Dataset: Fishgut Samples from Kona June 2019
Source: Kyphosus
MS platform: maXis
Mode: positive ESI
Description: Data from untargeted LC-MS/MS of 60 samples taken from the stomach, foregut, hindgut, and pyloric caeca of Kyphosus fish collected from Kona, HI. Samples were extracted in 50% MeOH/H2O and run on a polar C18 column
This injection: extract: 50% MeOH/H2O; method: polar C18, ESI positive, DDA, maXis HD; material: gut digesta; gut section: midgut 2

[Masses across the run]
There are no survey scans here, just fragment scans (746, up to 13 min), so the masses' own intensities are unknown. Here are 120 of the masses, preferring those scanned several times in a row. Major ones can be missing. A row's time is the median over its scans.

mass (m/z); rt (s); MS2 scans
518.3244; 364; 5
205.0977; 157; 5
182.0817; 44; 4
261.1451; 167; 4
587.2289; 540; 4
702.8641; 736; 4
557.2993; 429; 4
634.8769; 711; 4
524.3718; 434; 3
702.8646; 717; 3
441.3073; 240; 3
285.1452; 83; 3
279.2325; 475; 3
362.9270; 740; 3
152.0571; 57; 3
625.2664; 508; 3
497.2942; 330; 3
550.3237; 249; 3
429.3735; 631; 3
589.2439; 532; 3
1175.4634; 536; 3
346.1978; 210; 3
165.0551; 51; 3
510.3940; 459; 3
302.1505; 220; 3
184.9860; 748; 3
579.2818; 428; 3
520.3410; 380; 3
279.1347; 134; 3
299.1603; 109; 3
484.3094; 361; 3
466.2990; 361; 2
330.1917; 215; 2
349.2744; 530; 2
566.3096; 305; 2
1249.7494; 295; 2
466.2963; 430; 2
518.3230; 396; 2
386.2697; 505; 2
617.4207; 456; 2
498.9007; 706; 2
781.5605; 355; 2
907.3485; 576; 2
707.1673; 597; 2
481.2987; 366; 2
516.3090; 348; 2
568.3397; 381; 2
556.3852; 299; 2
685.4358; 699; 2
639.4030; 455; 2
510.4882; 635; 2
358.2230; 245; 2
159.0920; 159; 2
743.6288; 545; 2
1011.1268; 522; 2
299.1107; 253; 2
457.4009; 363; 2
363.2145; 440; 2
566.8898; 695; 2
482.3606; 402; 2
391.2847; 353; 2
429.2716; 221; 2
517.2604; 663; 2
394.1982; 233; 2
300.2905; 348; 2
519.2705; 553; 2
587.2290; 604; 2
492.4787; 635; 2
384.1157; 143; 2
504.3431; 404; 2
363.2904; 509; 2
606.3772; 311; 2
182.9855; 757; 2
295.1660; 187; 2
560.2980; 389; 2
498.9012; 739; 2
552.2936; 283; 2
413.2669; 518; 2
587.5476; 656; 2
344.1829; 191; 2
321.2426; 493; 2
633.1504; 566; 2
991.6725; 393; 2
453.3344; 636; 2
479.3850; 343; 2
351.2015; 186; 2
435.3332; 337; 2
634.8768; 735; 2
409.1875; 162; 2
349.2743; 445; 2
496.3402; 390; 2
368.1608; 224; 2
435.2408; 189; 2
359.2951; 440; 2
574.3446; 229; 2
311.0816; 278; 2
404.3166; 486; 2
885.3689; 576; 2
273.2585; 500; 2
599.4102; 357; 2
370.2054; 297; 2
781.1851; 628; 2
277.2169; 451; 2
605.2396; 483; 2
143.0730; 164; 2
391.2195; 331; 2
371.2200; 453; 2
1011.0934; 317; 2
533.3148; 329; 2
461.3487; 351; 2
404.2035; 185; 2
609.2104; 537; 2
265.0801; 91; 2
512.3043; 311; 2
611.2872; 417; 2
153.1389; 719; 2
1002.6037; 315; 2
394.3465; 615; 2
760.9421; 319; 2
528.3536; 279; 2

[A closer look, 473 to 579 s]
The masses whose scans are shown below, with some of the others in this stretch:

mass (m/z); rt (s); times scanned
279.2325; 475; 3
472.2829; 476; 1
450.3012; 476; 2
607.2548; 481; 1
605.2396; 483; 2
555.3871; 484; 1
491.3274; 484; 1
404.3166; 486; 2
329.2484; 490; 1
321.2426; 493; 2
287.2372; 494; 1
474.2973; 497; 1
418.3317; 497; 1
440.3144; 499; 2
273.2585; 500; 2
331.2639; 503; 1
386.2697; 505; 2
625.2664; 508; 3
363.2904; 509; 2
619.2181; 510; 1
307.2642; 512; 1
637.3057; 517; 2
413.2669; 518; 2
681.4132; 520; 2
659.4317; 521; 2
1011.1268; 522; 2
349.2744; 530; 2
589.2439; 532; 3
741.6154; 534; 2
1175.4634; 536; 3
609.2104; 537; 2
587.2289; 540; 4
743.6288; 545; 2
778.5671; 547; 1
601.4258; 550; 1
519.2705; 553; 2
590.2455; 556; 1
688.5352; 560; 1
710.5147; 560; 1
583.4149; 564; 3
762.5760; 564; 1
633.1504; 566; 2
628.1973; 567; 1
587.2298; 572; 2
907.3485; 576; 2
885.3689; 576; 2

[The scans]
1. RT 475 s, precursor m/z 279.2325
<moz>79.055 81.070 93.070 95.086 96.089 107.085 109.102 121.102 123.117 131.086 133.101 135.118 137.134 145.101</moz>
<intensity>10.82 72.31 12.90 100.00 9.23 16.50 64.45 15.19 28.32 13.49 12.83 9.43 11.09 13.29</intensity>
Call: Likely the lipid FA 18:3 (C18H30O2, [M+H]+).
Peak formulas, by exact mass: 145.101: C11H13+ | 135.118: C10H15+ (loss of C8H16O2) | 133.101: C10H13+ (loss of C8H18O2) | 131.086: C10H11+ | 123.117: C9H15+ (loss of C9H16O2) | 121.102: C9H13+ (loss of C9H18O2) | 109.102: C8H13+ (loss of C10H18O2) | 107.085: C8H11+ (loss of C10H20O2) | 95.086: C7H11+ (loss of C11H20O2) | 93.070: C7H9+ (loss of C11H22O2) | 81.070: C6H9+ (loss of C12H22O2) | 79.055: C6H7+

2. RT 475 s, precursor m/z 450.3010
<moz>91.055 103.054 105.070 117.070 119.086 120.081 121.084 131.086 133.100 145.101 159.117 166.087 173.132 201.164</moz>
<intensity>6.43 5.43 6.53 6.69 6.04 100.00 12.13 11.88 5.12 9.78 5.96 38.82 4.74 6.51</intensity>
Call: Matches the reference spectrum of FA 20:5 amide of phenylalanine: C29H39NO3, ion [M+H]+.
Peak formulas, by exact mass: 201.164: C15H21+ | 173.132: C13H17+ | 166.087: C9H12NO2+ | 159.117: C12H15+ | 145.101: C11H13+ | 131.086: C10H11+ | 120.081: C8H10N+ | 119.086: C9H11+ | 117.070: C9H9+ | 105.070: C8H9+ | 103.054: C8H7+ | 91.055: C7H7+

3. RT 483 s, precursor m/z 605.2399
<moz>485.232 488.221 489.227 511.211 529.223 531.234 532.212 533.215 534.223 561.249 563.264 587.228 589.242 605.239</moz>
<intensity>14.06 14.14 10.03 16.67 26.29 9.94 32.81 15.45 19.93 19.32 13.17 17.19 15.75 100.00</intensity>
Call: C35H33N4O6+; most likely C35H32N4O6 as [M+H]+. No structure assigned.

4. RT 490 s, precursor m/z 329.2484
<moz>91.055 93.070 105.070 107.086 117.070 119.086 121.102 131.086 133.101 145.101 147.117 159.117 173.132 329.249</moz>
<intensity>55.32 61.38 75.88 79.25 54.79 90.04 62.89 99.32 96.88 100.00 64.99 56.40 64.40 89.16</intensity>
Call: The ion is C22H33O2+.
Peak formulas, by exact mass: 329.249: C22H33O2+ precursor | 173.132: C13H17+ (loss of C9H16O2) | 159.117: C12H15+ (loss of C10H18O2) | 147.117: C11H15+ (loss of C11H18O2) | 145.101: C11H13+ (loss of C11H20O2) | 133.101: C10H13+ (loss of C12H20O2) | 131.086: C10H11+ (loss of C12H22O2) | 121.102: C9H13+ | 119.086: C9H11+ | 117.070: C9H9+ | 107.086: C8H11+ | 105.070: C8H9+ | 93.070: C7H9+ | 91.055: C7H7+

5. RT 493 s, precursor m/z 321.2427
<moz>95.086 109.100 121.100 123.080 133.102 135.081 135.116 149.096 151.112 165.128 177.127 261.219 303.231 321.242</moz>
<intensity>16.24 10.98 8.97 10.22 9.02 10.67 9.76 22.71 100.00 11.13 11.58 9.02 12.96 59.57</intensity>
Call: The ion is C20H33O3+.
Ranked candidates for C20H32O3 [M+H]+: 12,15-Epoxy-13,14-dimethyloctadeca-12,14,16-trienoic acid, CC=Cc1oc(CCCCCCCCCCC(=O)O)c(C)c1C (0.44) | 6-Oxocativic acid, CC1=CC(=O)C2C(C)(C)CCCC2(C)C1CCC(C)CC(=O)O (0.07) | other (0.49)
Peak formulas, by exact mass: 321.242: C20H33O3+ precursor | 303.231: C20H31O2+ (loss of H2O) | 177.127: C12H17O+ (loss of C8H16O2) | 165.128: C11H17O+ (loss of C9H16O2) | 151.112: C10H15O+ (loss of C10H18O2) | 149.096: C10H13O+ (loss of C10H20O2) | 135.116: C10H15+ (loss of C10H18O3) | 135.081: C9H11O+ (loss of C11H22O2) | 133.102: C10H13+ (loss of C10H20O3) | 109.100: C8H13+ | 95.086: C7H11+

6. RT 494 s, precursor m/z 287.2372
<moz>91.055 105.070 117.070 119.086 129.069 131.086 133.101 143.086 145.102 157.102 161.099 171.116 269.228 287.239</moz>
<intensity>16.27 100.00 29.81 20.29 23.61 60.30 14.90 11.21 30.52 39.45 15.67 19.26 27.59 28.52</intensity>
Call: The ion is C20H31O+.
Peak formulas, by exact mass: 287.239: C20H31O+ precursor | 269.228: C20H29+ (loss of H2O) | 157.102: C12H13+ (loss of C8H18O) | 145.102: C11H13+ (loss of C9H18O) | 143.086: C11H11+ (loss of C9H20O) | 133.101: C10H13+ (loss of C10H18O) | 131.086: C10H11+ (loss of C10H20O) | 119.086: C9H11+ (loss of C11H20O) | 117.070: C9H9+ (loss of C11H22O) | 105.070: C8H9+ (loss of C12H22O) | 91.055: C7H7+ (loss of C13H24O)

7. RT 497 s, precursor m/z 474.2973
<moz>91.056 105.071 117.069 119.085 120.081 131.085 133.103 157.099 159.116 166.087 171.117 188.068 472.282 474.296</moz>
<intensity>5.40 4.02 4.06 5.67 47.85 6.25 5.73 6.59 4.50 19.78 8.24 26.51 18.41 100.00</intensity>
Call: Likely the lipid FA 20:4 amide of phenylalanine (C29H41NO3, [M+Na]+).
Peak formulas, by exact mass: 474.296: C29H41NNaO3+ precursor | 188.068: C9H11NNaO2+ | 171.117: C13H15+ | 166.087: C9H12NO2+ | 159.116: C12H15+ | 120.081: C8H10N+ | 119.085: C9H11+

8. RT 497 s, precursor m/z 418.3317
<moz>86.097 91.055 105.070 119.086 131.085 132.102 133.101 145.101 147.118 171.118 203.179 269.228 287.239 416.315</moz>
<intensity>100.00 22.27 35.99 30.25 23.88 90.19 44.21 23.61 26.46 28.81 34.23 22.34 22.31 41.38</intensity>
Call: C26H44NO3+; most likely C26H43NO3 as [M+H]+. No structure assigned.
Peak formulas, by exact mass: 287.239: C20H31O+ (loss of C6H13NO2) | 203.179: C15H23+ | 171.118: C13H15+ | 147.118: C11H15+ | 145.101: C11H13+ | 133.101: C10H13+ | 132.102: C6H14NO2+ | 131.085: C10H11+ | 119.086: C9H11+ | 105.070: C8H9+ | 91.055: C7H7+ | 86.097: C5H12N+

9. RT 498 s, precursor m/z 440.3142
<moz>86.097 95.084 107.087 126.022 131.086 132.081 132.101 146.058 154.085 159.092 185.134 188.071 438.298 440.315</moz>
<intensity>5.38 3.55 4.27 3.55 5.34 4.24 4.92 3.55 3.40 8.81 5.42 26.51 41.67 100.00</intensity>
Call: Appears at about the same time as scan 8, and the two masses fit one molecule, C26H43NO3, as [M+H]+ there and [M+Na]+ here. That would make the ion C26H43NNaO3+.

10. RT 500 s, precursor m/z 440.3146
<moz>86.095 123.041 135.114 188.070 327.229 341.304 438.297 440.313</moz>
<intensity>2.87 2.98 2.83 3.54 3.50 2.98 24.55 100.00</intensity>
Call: Comes out with scan 8, and the two masses fit one molecule, C26H43NO3, as [M+H]+ there and [M+Na]+ here. So this ion is probably C26H43NNaO3+.

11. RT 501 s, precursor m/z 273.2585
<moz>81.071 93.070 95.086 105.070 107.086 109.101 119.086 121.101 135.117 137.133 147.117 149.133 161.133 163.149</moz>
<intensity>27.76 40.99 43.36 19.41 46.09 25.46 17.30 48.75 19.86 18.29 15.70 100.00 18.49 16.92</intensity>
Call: The ion is C20H33+.
Peak formulas, by exact mass: 163.149: C12H19+ (loss of C8H14) | 161.133: C12H17+ (loss of C8H16) | 149.133: C11H17+ (loss of C9H16) | 147.117: C11H15+ (loss of C9H18) | 137.133: C10H17+ (loss of C10H16) | 135.117: C10H15+ (loss of C10H18) | 121.101: C9H13+ (loss of C11H20) | 119.086: C9H11+ (loss of C11H22) | 109.101: C8H13+ (loss of C12H20) | 107.086: C8H11+ (loss of C12H22) | 105.070: C8H9+ (loss of C12H24) | 95.086: C7H11+ (loss of C13H22) | 93.070: C7H9+ (loss of C13H24) | 81.071: C6H9+ (loss of C14H24)

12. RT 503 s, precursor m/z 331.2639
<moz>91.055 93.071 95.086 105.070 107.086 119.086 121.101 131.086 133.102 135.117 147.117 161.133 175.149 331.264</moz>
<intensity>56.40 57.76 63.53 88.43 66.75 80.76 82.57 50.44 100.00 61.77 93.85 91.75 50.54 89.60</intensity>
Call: C22H35O2+; most likely C22H34O2 as [M+H]+. No structure assigned.
Peak formulas, by exact mass: 331.264: C22H35O2+ precursor | 175.149: C13H19+ (loss of C9H16O2) | 161.133: C12H17+ (loss of C10H18O2) | 147.117: C11H15+ (loss of C11H20O2) | 135.117: C10H15+ (loss of C12H20O2) | 133.102: C10H13+ (loss of C12H22O2) | 131.086: C10H11+ | 121.101: C9H13+ | 119.086: C9H11+ | 107.086: C8H11+ | 105.070: C8H9+ | 95.086: C7H11+ | 93.071: C7H9+ | 91.055: C7H7+

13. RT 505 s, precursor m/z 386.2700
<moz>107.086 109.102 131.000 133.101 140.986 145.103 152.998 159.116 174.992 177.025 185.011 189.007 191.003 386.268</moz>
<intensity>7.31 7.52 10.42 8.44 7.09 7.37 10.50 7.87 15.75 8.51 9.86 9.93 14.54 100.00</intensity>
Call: Tentative composition C24H36NO3+. This scan alone may not settle the call.

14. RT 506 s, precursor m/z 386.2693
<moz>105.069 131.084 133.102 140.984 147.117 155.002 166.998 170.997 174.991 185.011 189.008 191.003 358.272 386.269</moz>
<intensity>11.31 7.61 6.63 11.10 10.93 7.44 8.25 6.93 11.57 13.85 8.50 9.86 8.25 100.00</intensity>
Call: The ion is C24H36NO3+.

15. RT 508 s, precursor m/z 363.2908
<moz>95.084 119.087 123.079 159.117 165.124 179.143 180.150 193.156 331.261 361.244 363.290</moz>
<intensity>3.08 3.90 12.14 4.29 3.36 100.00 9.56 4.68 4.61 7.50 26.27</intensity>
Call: [M+H]+ of C23H38O3; a weak lead is methyl 11-(3,4-dimethyl-5-pentylfuran-2-yl)undec-10-enoate, CCCCCc1oc(C=CCCCCCCCCC(=O)OC)c(C)c1C or something close to it. This scan alone may not settle the call.
Peak formulas, by exact mass: 363.290: C23H39O3+ precursor | 179.143: C12H19O+ (loss of C11H20O2) | 159.117: C12H15+

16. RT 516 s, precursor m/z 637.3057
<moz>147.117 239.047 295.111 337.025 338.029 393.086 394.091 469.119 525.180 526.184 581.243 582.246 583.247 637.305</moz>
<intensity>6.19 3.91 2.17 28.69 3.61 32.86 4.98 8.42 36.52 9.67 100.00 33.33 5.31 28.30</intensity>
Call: Tentative composition C33H51O8P2+.
Ranked candidates for C33H50O8P2 [M+H]+: CC(C)(C)c1ccc(OP2(=O)OCC3(CO2)COP(=O)(Oc2ccc(C(C)(C)C)cc2C(C)(C)C)OC3)c(C(C)(C)C)c1 (0.47) | other (0.53)
Peak formulas, by exact mass: 637.305: C33H51O8P2+ precursor | 581.243: C29H43O8P2+ (loss of C4H8) | 525.180: C25H35O8P2+ (loss of C8H16) | 469.119: C21H27O8P2+ (loss of C12H24) | 393.086: C15H23O8P2+ | 147.117: C11H15+

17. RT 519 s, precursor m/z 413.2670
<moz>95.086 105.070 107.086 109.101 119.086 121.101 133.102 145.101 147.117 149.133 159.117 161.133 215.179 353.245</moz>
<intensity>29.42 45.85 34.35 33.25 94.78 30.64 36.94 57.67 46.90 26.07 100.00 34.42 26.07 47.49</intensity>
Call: C24H38NaO4+; most likely C24H38O4 as [M+Na]+. No structure assigned.
Peak formulas, by exact mass: 353.245: C22H34NaO2+ (loss of C2H4O2) | 215.179: C16H23+ (loss of C8H15NaO4) | 161.133: C12H17+ | 159.117: C12H15+ | 149.133: C11H17+ | 147.117: C11H15+ | 145.101: C11H13+ | 133.102: C10H13+ | 121.101: C9H13+ | 119.086: C9H11+ | 109.101: C8H13+ | 107.086: C8H11+ | 105.070: C8H9+ | 95.086: C7H11+

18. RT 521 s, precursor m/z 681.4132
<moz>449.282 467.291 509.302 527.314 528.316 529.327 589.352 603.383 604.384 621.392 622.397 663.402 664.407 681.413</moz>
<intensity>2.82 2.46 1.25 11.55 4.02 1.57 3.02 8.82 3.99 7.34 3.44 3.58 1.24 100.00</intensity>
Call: [M+Na]+ of C42H58O6, probably Fucoxanthin, CC(=O)OC1CC(C)(C)C(=C=CC(C)=CC=CC(C)=CC=CC=C(C)C=CC=C(C)C(=O)CC23OC2(C)CC(O)CC3(C)C)C(C)(O)C1. Likely class: Prenol lipids.
Ranked candidates for C42H58O6 [M+Na]+: Fucoxanthin, CC(=O)OC1CC(C)(C)C(=C=CC(C)=CC=CC(C)=CC=CC=C(C)C=CC=C(C)C(=O)CC23OC2(C)CC(O)CC3(C)C)C(C)(O)C1 (0.81) | CC(=O)OC1CC(C)(C)C2(C=CC(C)=CC=CC(C)=CC=CC=C(C)C=CC=C(C)C(=O)CC34OC3(C)CC(O)CC4(C)C)OC2(C)C1 (0.03) | other (0.16)
Peak formulas, by exact mass: 681.413: C42H58NaO6+ precursor | 663.402: C42H56NaO5+ (loss of H2O) | 621.392: C40H54NaO4+ (loss of C2H4O2) | 529.327: C33H46NaO4+ (loss of C9H12O2) | 509.302: C33H42NaO3+ (loss of C9H16O3) | 467.291: C31H40NaO2+

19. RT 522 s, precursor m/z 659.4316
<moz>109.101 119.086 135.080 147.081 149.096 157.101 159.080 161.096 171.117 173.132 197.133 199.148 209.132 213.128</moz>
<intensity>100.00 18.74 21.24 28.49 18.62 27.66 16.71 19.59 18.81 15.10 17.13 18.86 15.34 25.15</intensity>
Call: Appears at about the same time as scan 18, and together they fit one molecule, C42H58O6, as [M+Na]+ there and [M+H]+ here. Level 2: Fucoxanthin | C42H58O6 | [M+H]+ | CC(=O)OC1CC(C)(C)C(=C=CC(C)=CC=CC(C)=CC=CC=C(C)C=CC=C(C)C(=O)CC23OC2(C)CC(O)CC3(C)C)C(C)(O)C1.
Peak formulas, by exact mass: 213.128: C15H17O+ | 209.132: C16H17+ | 199.148: C15H19+ | 197.133: C15H17+ | 173.132: C13H17+ | 171.117: C13H15+ | 161.096: C11H13O+ | 159.080: C11H11O+ | 157.101: C12H13+ | 149.096: C10H13O+ | 147.081: C10H11O+ | 135.080: C9H11O+ | 119.086: C9H11+ | 109.101: C8H13+

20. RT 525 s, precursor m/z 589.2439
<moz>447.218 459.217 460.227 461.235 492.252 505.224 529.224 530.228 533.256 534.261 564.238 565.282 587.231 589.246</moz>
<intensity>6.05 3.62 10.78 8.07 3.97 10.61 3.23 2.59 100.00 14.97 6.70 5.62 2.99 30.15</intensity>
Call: Formula candidates: C34H37O9+ 0.60. If right, neutral C34H36O9, [M+H]+. Assuming C34H37O9+: assigned ions: 533.256 C32H37O7+, 505.224 C30H33O7+, 461.235 C29H33O5+, 447.218 C28H31O5+. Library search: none.

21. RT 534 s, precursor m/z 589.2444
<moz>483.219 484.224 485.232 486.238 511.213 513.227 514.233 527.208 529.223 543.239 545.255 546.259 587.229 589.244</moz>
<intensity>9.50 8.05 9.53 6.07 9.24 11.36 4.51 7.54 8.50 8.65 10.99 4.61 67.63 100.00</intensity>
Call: Tentative composition C35H33N4O5+.

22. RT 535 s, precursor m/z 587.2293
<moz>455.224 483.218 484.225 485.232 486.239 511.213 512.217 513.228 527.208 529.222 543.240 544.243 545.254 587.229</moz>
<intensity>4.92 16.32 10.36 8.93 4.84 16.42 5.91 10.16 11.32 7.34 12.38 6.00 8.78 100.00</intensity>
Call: Losses from the precursor: CO2 to 543.240, C2H4O2 to 527.208, C2H2O3 to 513.228. Formula: undetermined. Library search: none.

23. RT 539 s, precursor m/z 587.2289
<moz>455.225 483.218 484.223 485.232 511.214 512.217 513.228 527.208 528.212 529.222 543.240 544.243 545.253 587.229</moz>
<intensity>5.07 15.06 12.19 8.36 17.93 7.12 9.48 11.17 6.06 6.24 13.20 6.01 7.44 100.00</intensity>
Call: Losses from the precursor: CO2 to 543.240, C2H4O2 to 527.208, C2H2O3 to 513.228. Formula: undetermined. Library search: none.

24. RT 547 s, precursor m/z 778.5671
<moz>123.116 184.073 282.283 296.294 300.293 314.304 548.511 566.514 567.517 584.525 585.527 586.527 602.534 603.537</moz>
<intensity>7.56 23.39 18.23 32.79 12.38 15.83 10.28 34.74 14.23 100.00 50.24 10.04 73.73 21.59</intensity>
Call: Losses from the precursor: C6H8O6 to 602.534. Fragments with one fitting formula: 123.116 C9H15+. Formula: undetermined. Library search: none.

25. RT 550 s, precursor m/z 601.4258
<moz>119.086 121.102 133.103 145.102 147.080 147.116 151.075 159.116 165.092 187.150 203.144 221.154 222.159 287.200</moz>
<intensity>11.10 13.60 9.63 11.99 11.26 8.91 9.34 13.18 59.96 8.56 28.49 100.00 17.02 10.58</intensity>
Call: The ion is C40H57O4+.
Peak formulas, by exact mass: 287.200: C19H27O2+ | 221.154: C14H21O2+ | 203.144: C14H19O+ | 165.092: C10H13O2+ | 151.075: C9H11O2+ | 147.116: C11H15+ | 147.080: C10H11O+ | 121.102: C9H13+ | 119.086: C9H11+

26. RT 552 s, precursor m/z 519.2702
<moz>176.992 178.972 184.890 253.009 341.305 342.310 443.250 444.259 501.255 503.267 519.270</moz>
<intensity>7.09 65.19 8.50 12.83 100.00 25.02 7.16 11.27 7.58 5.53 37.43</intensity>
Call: C23H45NaO9P+; most likely C23H45O9P as [M+Na]+. No structure assigned.
Ranked candidates for C23H45O9P [M+Na]+: CCCCCCCCCCCCCCCCCC(=O)OCC(O)COP(=O)(O)OCC(=O)O (in silico) (0.19) | other (0.81)
Peak formulas, by exact mass: 519.270: C23H45NaO9P+ precursor | 341.305: C21H41O3+ (loss of C2H4NaO6P) | 253.009: C5H11NaO8P+ | 178.972: C2H5NaO6P+ | 176.992: C3H7NaO5P+

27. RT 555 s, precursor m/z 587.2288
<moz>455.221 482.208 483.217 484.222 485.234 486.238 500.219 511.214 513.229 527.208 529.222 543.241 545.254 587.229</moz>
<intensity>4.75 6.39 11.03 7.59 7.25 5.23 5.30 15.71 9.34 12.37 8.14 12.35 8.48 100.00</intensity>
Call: Losses from the precursor: CO2 to 543.241, C2H4O2 to 527.208, C2H2O3 to 513.229. Formula: undetermined. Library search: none.

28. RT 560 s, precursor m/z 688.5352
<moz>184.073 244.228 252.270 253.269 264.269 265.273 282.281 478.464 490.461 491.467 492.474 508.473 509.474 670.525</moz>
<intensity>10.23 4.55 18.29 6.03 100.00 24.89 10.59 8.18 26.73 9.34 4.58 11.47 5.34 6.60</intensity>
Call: Tentatively the lipid HexCer 32:1;O3 (C38H73NO9, [M+H]+).
Peak formulas, by exact mass: 670.525: C38H72NO8+ (loss of H2O) | 508.473: C32H62NO3+ (loss of C6H12O6) | 490.461: C32H60NO2+ (loss of C6H14O7) | 478.464: C31H60NO2+ | 282.281: C18H36NO+ | 264.269: C18H34N+ | 244.228: C14H30NO2+

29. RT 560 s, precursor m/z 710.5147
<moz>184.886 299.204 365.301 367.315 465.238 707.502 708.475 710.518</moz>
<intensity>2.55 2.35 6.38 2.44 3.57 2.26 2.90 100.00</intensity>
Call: Elutes with scan 28, and the two masses fit one molecule, C38H73NO9, as [M+H]+ there and [M+Na]+ here. The ion is then C38H73NNaO9+.

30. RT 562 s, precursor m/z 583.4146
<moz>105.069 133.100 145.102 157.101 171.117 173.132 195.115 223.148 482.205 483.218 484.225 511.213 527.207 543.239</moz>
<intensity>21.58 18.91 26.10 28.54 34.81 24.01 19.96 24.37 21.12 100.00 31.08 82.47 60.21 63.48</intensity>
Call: The ion is C40H55O3+. This scan alone may not settle the call. Much of the strong signal is not assigned to this ion.

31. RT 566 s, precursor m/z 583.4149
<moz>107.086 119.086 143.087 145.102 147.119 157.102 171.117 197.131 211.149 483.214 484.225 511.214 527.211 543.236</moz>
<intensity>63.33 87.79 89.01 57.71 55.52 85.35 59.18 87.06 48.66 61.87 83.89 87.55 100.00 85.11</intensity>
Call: The ion is C40H55O3+.

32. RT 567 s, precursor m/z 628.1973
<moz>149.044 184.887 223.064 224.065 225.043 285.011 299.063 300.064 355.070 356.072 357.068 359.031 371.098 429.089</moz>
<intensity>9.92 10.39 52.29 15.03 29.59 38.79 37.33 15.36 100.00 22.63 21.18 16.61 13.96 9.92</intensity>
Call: Reads as siloxane background ion.

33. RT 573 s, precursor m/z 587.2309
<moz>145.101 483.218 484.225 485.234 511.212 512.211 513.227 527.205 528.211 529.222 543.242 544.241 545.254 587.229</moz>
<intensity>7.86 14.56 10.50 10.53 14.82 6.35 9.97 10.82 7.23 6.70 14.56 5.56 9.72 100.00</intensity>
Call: Losses from the precursor: CO2 to 543.242. Fragments with one fitting formula: 145.101 C11H13+. Formula candidates: C30H34F3N4O3S+ 0.11. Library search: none.

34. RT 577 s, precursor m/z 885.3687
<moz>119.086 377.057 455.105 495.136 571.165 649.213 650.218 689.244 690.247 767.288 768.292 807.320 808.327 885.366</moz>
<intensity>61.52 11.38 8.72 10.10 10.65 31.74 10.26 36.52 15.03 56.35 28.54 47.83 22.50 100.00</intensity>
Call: [M+H]+ of C53H58O8P2; best candidate, uncertain: CC(C)(c1ccccc1)c1ccc(OP2(=O)OCC3(CO2)COP(=O)(Oc2ccc(C(C)(C)c4ccccc4)cc2C(C)(C)c2ccccc2)OC3)c(C(C)(C)c2ccccc2)c1.
Ranked candidates for C53H58O8P2 [M+H]+: CC(C)(c1ccccc1)c1ccc(OP2(=O)OCC3(CO2)COP(=O)(Oc2ccc(C(C)(C)c4ccccc4)cc2C(C)(C)c2ccccc2)OC3)c(C(C)(C)c2ccccc2)c1 (0.55) | other (0.45)
Peak formulas, by exact mass: 885.366: C53H59O8P2+ precursor | 808.327: C47H54O8P2+• | 807.320: C47H53O8P2+ (loss of C6H6) | 768.292: C51H46O3P2+• | 571.165: C29H33O8P2+ | 119.086: C9H11+

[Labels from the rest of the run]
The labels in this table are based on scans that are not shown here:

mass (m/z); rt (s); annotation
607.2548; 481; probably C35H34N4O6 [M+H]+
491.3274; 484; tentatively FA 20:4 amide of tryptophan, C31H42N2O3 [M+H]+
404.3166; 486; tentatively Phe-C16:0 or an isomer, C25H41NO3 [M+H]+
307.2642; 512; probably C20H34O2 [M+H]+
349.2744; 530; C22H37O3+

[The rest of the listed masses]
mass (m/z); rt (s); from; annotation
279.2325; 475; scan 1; likely FA 18:3, C18H30O2 [M+H]+
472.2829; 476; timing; probably [M+Na]+ of the molecule that gives 450.3012 (putatively FA 20:5 amide of phenylalanine)
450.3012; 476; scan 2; putatively FA 20:5 amide of phenylalanine, C29H39NO3 [M+H]+
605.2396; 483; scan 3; probably C35H32N4O6 [M+H]+
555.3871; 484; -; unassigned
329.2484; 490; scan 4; C22H33O2+
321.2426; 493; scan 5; C20H33O3+
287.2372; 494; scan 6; C20H31O+
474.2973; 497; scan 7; likely FA 20:4 amide of phenylalanine, C29H41NO3 [M+Na]+
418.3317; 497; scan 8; probably C26H43NO3 [M+H]+
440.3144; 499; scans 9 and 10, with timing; probably [M+Na]+ of the molecule that gives 418.3317 (C26H43NO3)
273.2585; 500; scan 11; C20H33+
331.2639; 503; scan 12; probably C22H34O2 [M+H]+
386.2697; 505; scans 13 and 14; tentatively C24H36NO3+
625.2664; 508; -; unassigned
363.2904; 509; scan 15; tentatively methyl 11-(3,4-dimethyl-5-pentylfuran-2-yl)undec-10-enoate or an isomer, C23H38O3 [M+H]+
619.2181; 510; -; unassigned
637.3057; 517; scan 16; tentatively C33H51O8P2+
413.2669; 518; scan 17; probably C24H38O4 [M+Na]+
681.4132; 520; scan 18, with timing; probably [M+Na]+ of the molecule that gives 659.4317 (putatively Fucoxanthin)
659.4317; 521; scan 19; putatively Fucoxanthin, C42H58O6 [M+H]+
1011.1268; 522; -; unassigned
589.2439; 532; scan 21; tentatively C35H33N4O5+
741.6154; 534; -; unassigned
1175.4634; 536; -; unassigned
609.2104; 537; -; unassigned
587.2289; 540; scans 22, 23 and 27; unassigned
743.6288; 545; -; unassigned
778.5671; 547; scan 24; unassigned
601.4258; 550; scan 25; C40H57O4+
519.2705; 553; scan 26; probably C23H45O9P [M+Na]+
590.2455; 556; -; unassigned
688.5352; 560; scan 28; tentatively HexCer 32:1;O3, C38H73NO9 [M+H]+
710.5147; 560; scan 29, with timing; probably [M+Na]+ of the molecule that gives 688.5352 (tentatively HexCer 32:1;O3)
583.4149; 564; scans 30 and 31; probably C40H55O3+ (the spectrum may be mixed)
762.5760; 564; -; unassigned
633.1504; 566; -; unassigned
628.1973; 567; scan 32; probably a siloxane background ion
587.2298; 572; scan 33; unassigned
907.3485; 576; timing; probably [M+Na]+ of the molecule that gives 885.3689 (C53H58O8P2), usually a lab contaminant
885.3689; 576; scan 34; tentatively CC(C)(c1ccccc1)c1ccc(OP2(=O)OCC3(CO2)COP(=O)(Oc2ccc(C(C)(C)c4ccccc4)cc2C(C)(C)c2ccccc2)OC3)c(C(C)(C)c2ccccc2)c1, C53H58O8P2 [M+H]+, usually a lab contaminant

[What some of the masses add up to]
- At 476 s, 2 masses probably come from one molecule, putatively FA 20:5 amide of phenylalanine (C29H39NO3): 450.3012 [M+H]+ and 472.2829 [M+Na]+.
- At 497 s, 2 masses probably come from one molecule, C26H43NO3: 418.3317 [M+H]+ and 440.3144 [M+Na]+.
- At 521 s, 2 masses probably come from one molecule, putatively Fucoxanthin (C42H58O6): 659.4317 [M+H]+ and 681.4132 [M+Na]+.
- At 560 s, 2 masses probably come from one molecule, tentatively HexCer 32:1;O3 (C38H73NO9): 688.5352 [M+H]+ and 710.5147 [M+Na]+.
- At 576 s, 2 masses probably come from one molecule, tentatively CC(C)(c1ccccc1)c1ccc(OP2(=O)OCC3(CO2)COP(=O)(Oc2ccc(C(C)(C)c4ccccc4)cc2C(C)(C)c2ccccc2)OC3)c(C(C)(C)c2ccccc2)c1 (C53H58O8P2), usually a lab contaminant: 885.3689 [M+H]+ and 907.3485 [M+Na]+.